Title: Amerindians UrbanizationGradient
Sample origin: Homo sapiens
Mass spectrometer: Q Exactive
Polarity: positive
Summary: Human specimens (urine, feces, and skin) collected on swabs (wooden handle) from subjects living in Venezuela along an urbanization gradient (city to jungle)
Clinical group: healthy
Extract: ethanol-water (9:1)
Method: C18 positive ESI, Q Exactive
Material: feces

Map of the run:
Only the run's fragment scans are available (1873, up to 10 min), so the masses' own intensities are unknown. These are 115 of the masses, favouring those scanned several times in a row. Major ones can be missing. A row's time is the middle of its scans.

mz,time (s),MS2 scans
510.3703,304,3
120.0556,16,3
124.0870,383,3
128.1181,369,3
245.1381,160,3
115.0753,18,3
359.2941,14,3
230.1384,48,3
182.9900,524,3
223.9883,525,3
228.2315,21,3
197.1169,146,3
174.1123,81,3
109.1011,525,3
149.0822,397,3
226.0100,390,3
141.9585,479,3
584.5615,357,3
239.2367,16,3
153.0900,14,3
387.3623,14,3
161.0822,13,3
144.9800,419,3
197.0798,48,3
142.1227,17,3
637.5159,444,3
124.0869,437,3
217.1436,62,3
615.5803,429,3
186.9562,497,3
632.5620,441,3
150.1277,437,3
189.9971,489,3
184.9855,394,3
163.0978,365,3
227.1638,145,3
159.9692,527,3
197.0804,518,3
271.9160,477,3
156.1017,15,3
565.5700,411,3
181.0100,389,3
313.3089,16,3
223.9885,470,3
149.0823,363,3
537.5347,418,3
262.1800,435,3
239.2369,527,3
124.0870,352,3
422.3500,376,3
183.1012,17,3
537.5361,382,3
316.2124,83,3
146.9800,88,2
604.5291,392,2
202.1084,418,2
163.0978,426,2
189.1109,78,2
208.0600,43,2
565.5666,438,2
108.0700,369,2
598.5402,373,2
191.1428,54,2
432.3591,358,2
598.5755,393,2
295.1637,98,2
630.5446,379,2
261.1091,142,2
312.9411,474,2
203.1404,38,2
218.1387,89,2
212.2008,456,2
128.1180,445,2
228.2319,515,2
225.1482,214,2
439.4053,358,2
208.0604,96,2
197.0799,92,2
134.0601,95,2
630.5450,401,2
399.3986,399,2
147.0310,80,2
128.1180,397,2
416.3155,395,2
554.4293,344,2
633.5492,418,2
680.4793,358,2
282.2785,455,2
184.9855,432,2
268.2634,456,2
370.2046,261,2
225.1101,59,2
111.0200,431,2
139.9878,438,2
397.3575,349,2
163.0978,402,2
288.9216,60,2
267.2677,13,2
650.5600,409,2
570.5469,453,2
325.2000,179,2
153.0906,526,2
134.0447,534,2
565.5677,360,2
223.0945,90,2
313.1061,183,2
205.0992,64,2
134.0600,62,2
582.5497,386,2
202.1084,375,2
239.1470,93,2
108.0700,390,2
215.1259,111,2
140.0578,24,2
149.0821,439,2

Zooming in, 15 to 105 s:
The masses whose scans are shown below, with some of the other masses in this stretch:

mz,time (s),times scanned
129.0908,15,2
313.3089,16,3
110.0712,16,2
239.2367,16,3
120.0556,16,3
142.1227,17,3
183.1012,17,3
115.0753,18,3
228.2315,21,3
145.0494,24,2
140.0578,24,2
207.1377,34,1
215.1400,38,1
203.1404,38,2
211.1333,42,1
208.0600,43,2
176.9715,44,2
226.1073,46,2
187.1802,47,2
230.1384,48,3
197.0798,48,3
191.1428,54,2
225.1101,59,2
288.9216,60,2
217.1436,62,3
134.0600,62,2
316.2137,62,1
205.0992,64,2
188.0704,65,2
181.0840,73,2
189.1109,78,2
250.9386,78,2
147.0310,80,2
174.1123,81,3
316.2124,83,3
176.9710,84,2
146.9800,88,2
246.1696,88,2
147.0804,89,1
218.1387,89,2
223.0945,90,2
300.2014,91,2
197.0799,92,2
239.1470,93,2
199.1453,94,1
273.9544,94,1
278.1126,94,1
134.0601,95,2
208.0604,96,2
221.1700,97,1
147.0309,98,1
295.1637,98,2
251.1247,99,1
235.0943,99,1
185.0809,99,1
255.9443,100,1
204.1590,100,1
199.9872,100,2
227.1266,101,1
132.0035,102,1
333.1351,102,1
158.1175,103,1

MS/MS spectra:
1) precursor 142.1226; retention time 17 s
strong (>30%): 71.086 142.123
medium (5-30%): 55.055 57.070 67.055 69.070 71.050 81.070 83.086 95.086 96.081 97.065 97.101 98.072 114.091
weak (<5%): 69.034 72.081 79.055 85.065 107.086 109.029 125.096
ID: Ion formula C8H16NO+; adduct and structure open. Confidence 0.99.
Peaks: 55.055 C4H7+; 57.070 C4H9+; 67.055 C5H7+; 69.034 C4H5O+; 69.070 C5H9+; 71.050 C4H7O+; 71.086 C5H11+; 72.081 C4H10N+; 79.055 C6H7+; 81.070 C6H9+; 83.086 C6H11+; 85.065 C5H9O+; 95.086 C7H11+; 96.081 C6H10N+; 97.065 C6H9O+; 97.101 C7H13+; 107.086 C8H11+; 114.091 C6H12NO+; 125.096 C8H13O+; 142.123 C8H16NO+ precursor

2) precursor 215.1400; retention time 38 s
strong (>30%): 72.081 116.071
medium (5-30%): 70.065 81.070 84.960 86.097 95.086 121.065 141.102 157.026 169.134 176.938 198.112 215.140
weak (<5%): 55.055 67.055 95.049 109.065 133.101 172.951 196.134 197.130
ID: Likely formula C10H18N2O3 ([M+H]+, ion C10H19N2O3+). Confidence 0.94. Likely class: Carboxylic acids and derivatives.
Peaks: 55.055 C4H7+; 70.065 C4H8N+; 72.081 C4H10N+; 81.070 C6H9+; 86.097 C5H12N+; 95.086 C7H11+; 116.071 C5H10NO2+; 121.065 C8H9O+; 141.102 C7H13N2O+; 169.134 C9H17N2O+; 198.112 C10H16NO3+; 215.140 C10H19N2O3+ precursor

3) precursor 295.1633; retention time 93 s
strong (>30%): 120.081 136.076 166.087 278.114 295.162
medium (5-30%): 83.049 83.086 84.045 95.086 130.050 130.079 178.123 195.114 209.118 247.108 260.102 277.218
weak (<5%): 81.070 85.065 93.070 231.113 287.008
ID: [M+H]+ of C15H22N2O4; a weak lead is H-Tyr-Leu-OH, CC(C)CC(NC(=O)C(N)Cc1ccc(O)cc1)C(=O)O or something close to it. This scan alone may not settle the call. Confidence 0.62.
Peaks: 81.070 C6H9+; 83.049 C5H7O+; 83.086 C6H11+; 84.045 C4H6NO+; 85.065 C5H9O+; 93.070 C7H9+; 95.086 C7H11+; 120.081 C8H10N+; 130.050 C5H8NO3+; 136.076 C8H10NO+; 166.087 C9H12NO2+; 178.123 C11H16NO+; 195.114 C10H15N2O2+; 209.118 C12H17O3+; 231.113 C13H15N2O2+; 247.108 C13H15N2O3+; 295.162 C15H23N2O4+ precursor

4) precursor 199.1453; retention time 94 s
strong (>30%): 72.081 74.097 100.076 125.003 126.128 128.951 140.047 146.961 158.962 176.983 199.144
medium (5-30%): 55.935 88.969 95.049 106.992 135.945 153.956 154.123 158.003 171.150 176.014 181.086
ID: [M+H]+ of C10H18N2O2; a weak lead is 3,6-Diisopropylpiperazine-2,5-dione, CC(C)C1NC(=O)C(C(C)C)NC1=O or something close to it. Much of the strong signal is not assigned to this ion.

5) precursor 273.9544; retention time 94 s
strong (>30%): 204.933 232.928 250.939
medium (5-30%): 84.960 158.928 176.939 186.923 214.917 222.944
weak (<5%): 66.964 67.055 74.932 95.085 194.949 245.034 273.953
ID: Reads as inorganic or metal-containing ion. Confidence 0.80.

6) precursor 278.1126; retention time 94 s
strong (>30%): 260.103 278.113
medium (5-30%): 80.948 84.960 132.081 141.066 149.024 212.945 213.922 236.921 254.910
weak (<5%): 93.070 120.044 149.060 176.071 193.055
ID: Likely formula C13H15N3O4 ([M+H]+, ion C13H16N3O4+). This scan alone may not settle the call. Confidence 0.71.
Peaks: 93.070 C7H9+; 120.044 C7H6NO+; 132.081 C9H10N+; 141.066 C6H9N2O2+; 149.024 C8H5O3+; 149.060 C9H9O2+; 176.071 C10H10NO2+; 260.103 C13H14N3O3+; 278.113 C13H16N3O4+ precursor
Ranked candidates for C13H15N3O4 [M+H]+: 0.14 CN1C(=O)C(=O)NCC1CNc1ccc(C(=O)O)cc1; 0.13 CC(C)CCc1cc(C(=O)O)nc2nc(O)[nH]c(=O)c12; 0.73 something else

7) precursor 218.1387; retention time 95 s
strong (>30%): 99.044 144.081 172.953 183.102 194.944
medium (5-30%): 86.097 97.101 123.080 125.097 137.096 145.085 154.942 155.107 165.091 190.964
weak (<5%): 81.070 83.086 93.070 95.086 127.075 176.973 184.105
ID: Ion formula probably C10H20NO4+.

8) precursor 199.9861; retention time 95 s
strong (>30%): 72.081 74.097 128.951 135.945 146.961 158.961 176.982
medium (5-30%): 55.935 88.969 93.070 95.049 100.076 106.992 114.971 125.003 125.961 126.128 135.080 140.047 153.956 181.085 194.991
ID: Reads as inorganic or metal-containing ion. Confidence 0.80.

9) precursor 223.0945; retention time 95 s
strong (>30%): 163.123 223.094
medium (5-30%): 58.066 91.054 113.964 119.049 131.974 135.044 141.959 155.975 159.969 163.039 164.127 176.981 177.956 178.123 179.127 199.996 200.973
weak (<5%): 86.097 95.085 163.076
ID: Ion formula probably C10H16NaO4+. This spectrum alone may not be enough to confirm it.

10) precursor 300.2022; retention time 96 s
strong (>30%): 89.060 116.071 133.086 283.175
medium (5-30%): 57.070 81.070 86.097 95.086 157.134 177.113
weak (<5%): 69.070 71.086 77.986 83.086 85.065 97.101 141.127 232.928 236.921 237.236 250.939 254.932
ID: Ion formula C12H30NO7+; adduct and structure open. Confidence 1.00.
Peaks: 57.070 C4H9+; 69.070 C5H9+; 71.086 C5H11+; 81.070 C6H9+; 89.060 C4H9O2+; 95.086 C7H11+; 97.101 C7H13+; 133.086 C6H13O3+; 283.175 C12H27O7+

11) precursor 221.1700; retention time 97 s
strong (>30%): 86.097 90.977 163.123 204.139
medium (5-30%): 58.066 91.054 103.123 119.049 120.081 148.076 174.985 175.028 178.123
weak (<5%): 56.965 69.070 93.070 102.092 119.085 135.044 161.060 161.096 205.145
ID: By mass alone: 103.123 C5H15N2+, 86.097 C5H12N+, 58.066 C3H8N+. Possible markers: 86.097 (leucine or isoleucine immonium).

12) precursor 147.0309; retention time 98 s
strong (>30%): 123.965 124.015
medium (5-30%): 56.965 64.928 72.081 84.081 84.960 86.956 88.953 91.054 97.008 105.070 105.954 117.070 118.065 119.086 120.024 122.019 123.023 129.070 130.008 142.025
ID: No annotation.

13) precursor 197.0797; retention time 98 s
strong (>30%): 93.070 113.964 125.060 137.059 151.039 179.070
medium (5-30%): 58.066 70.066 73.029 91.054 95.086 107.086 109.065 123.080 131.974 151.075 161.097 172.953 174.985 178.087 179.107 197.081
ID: Mass differences fit H2O to 179.070, C2H6O to 151.039, C2H4O2 to 137.059, C2H2O3 to 123.080. By mass alone: 109.065 C7H9O+, 107.086 C8H11+, 95.086 C7H11+, 93.070 C7H9+, 91.054 C7H7+, 73.029 C3H5O2+, 58.066 C3H8N+. Possible markers: 91.054 (benzyl or tropylium).

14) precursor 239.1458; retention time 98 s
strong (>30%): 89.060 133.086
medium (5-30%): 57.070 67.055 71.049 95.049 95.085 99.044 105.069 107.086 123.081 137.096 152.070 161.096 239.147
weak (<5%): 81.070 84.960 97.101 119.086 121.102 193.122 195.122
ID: By mass alone: 123.081 C8H11O+, 107.086 C8H11+, 105.069 C8H9+, 95.085 C7H11+, 71.049 C4H7O+, 67.055 C5H7+, 57.070 C4H9+.

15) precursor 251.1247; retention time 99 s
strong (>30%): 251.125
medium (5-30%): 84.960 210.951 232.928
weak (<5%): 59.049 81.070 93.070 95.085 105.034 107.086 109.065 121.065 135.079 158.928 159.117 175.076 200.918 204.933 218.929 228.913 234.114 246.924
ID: Reads as inorganic or metal-containing ion. Confidence 0.80.

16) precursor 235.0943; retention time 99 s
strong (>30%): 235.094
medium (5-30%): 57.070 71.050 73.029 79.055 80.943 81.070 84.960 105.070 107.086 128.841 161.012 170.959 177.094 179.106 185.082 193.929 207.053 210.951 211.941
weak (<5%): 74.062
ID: Ion formula probably C11H16NaO4+. Another ion of the same compound would help confirm this.

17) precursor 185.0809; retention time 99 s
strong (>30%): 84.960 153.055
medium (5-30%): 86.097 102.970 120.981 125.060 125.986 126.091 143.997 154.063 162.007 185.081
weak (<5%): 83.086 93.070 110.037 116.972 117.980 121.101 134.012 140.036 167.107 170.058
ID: Likely formula C9H12O4 ([M+H]+, ion C9H13O4+). Much of the strong signal is not assigned to this ion.

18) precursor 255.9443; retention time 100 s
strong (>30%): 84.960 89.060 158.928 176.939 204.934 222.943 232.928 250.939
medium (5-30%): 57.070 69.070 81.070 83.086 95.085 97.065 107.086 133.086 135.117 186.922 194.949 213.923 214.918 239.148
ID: Reads as inorganic or metal-containing ion. Confidence 0.80.

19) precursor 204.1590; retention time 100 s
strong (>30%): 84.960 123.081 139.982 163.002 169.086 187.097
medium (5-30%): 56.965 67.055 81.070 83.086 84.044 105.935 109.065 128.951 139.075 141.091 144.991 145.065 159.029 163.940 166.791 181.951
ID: Ion formula probably C10H22NO3+. Much of the strong signal is not assigned to this ion.

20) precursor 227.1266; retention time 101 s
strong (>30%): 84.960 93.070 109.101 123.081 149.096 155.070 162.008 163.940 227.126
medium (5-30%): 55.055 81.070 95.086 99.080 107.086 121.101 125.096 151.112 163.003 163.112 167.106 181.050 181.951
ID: Mass differences fit C2H4O2 to 167.106, CH2O2 + H2O to 163.112, C5H8O4 to 95.086. By mass alone: 155.070 C8H11O3+, 151.112 C10H15O+, 149.096 C10H13O+, 121.101 C9H13+, 109.101 C8H13+, 107.086 C8H11+, 95.086 C7H11+, 93.070 C7H9+, 81.070 C6H9+, 55.055 C4H7+.

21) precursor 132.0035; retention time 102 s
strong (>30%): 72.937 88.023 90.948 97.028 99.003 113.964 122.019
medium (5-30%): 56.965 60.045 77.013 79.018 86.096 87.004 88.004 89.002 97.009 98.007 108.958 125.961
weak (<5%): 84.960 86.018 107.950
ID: Not annotated.

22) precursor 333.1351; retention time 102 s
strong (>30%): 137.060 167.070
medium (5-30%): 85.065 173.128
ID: Ion formula C18H21O6+; adduct and structure open. Confidence 0.98.
Peaks: 85.065 C5H9O+; 137.060 C8H9O2+; 167.070 C9H11O3+

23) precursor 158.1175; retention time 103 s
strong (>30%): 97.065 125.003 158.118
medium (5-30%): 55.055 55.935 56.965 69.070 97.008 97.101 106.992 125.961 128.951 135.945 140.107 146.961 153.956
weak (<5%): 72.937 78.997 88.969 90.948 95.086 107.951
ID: Ion formula C8H16NO2+; adduct and structure open. This scan alone may not settle the call.

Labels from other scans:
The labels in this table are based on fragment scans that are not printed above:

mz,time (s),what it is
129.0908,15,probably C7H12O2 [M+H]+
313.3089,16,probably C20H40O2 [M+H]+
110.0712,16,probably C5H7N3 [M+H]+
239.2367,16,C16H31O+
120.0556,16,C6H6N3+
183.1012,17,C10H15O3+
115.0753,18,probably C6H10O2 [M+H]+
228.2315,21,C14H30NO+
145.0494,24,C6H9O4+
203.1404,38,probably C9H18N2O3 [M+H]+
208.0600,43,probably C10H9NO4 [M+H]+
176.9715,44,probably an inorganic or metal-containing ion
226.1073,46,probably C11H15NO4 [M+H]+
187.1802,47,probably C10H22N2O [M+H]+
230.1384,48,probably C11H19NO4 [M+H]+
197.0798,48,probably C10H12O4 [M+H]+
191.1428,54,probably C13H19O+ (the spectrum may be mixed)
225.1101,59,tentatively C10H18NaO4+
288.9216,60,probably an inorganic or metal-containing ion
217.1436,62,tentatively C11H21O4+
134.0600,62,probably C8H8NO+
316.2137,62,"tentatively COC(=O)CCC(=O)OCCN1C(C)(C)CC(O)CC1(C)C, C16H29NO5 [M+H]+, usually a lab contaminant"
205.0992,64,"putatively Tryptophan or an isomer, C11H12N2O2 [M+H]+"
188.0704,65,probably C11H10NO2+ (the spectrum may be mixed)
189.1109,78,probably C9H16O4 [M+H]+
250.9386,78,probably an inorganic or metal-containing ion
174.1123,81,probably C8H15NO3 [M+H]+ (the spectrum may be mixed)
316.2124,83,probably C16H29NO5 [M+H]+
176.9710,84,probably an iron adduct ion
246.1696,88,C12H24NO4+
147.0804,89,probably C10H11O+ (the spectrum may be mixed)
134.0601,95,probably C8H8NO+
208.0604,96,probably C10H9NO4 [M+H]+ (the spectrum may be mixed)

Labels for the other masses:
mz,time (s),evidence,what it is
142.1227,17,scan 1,C8H16NO+
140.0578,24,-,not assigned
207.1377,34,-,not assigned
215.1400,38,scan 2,probably C10H18N2O3 [M+H]+
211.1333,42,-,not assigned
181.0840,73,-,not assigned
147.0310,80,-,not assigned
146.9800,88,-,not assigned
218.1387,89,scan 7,tentatively C10H20NO4+
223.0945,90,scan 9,tentatively C10H16NaO4+
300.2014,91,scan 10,C12H30NO7+
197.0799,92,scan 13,not assigned
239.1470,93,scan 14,not assigned
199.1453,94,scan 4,"tentatively 3,6-Diisopropylpiperazine-2,5-dione or an isomer, C10H18N2O2 [M+H]+ (the spectrum may be mixed)"
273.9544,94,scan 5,probably an inorganic or metal-containing ion
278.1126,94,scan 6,probably C13H15N3O4 [M+H]+
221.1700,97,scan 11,not assigned
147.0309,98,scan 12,not assigned
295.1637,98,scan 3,"tentatively H-Tyr-Leu-OH or an isomer, C15H22N2O4 [M+H]+"
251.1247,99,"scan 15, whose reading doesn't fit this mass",not assigned
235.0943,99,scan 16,tentatively C11H16NaO4+
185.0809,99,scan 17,probably C9H12O4 [M+H]+ (the spectrum may be mixed)
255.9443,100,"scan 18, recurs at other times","probably an inorganic or metal-containing ion (perhaps background, or a peak's tail)"
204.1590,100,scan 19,tentatively C10H22NO3+ (the spectrum may be mixed)
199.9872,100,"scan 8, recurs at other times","probably an inorganic or metal-containing ion (perhaps background, or a peak's tail)"
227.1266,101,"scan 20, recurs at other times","not assigned (perhaps background, or a peak's tail)"
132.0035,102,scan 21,not assigned
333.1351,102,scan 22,C18H21O6+
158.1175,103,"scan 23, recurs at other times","probably C8H16NO2+ (perhaps background, or a peak's tail)"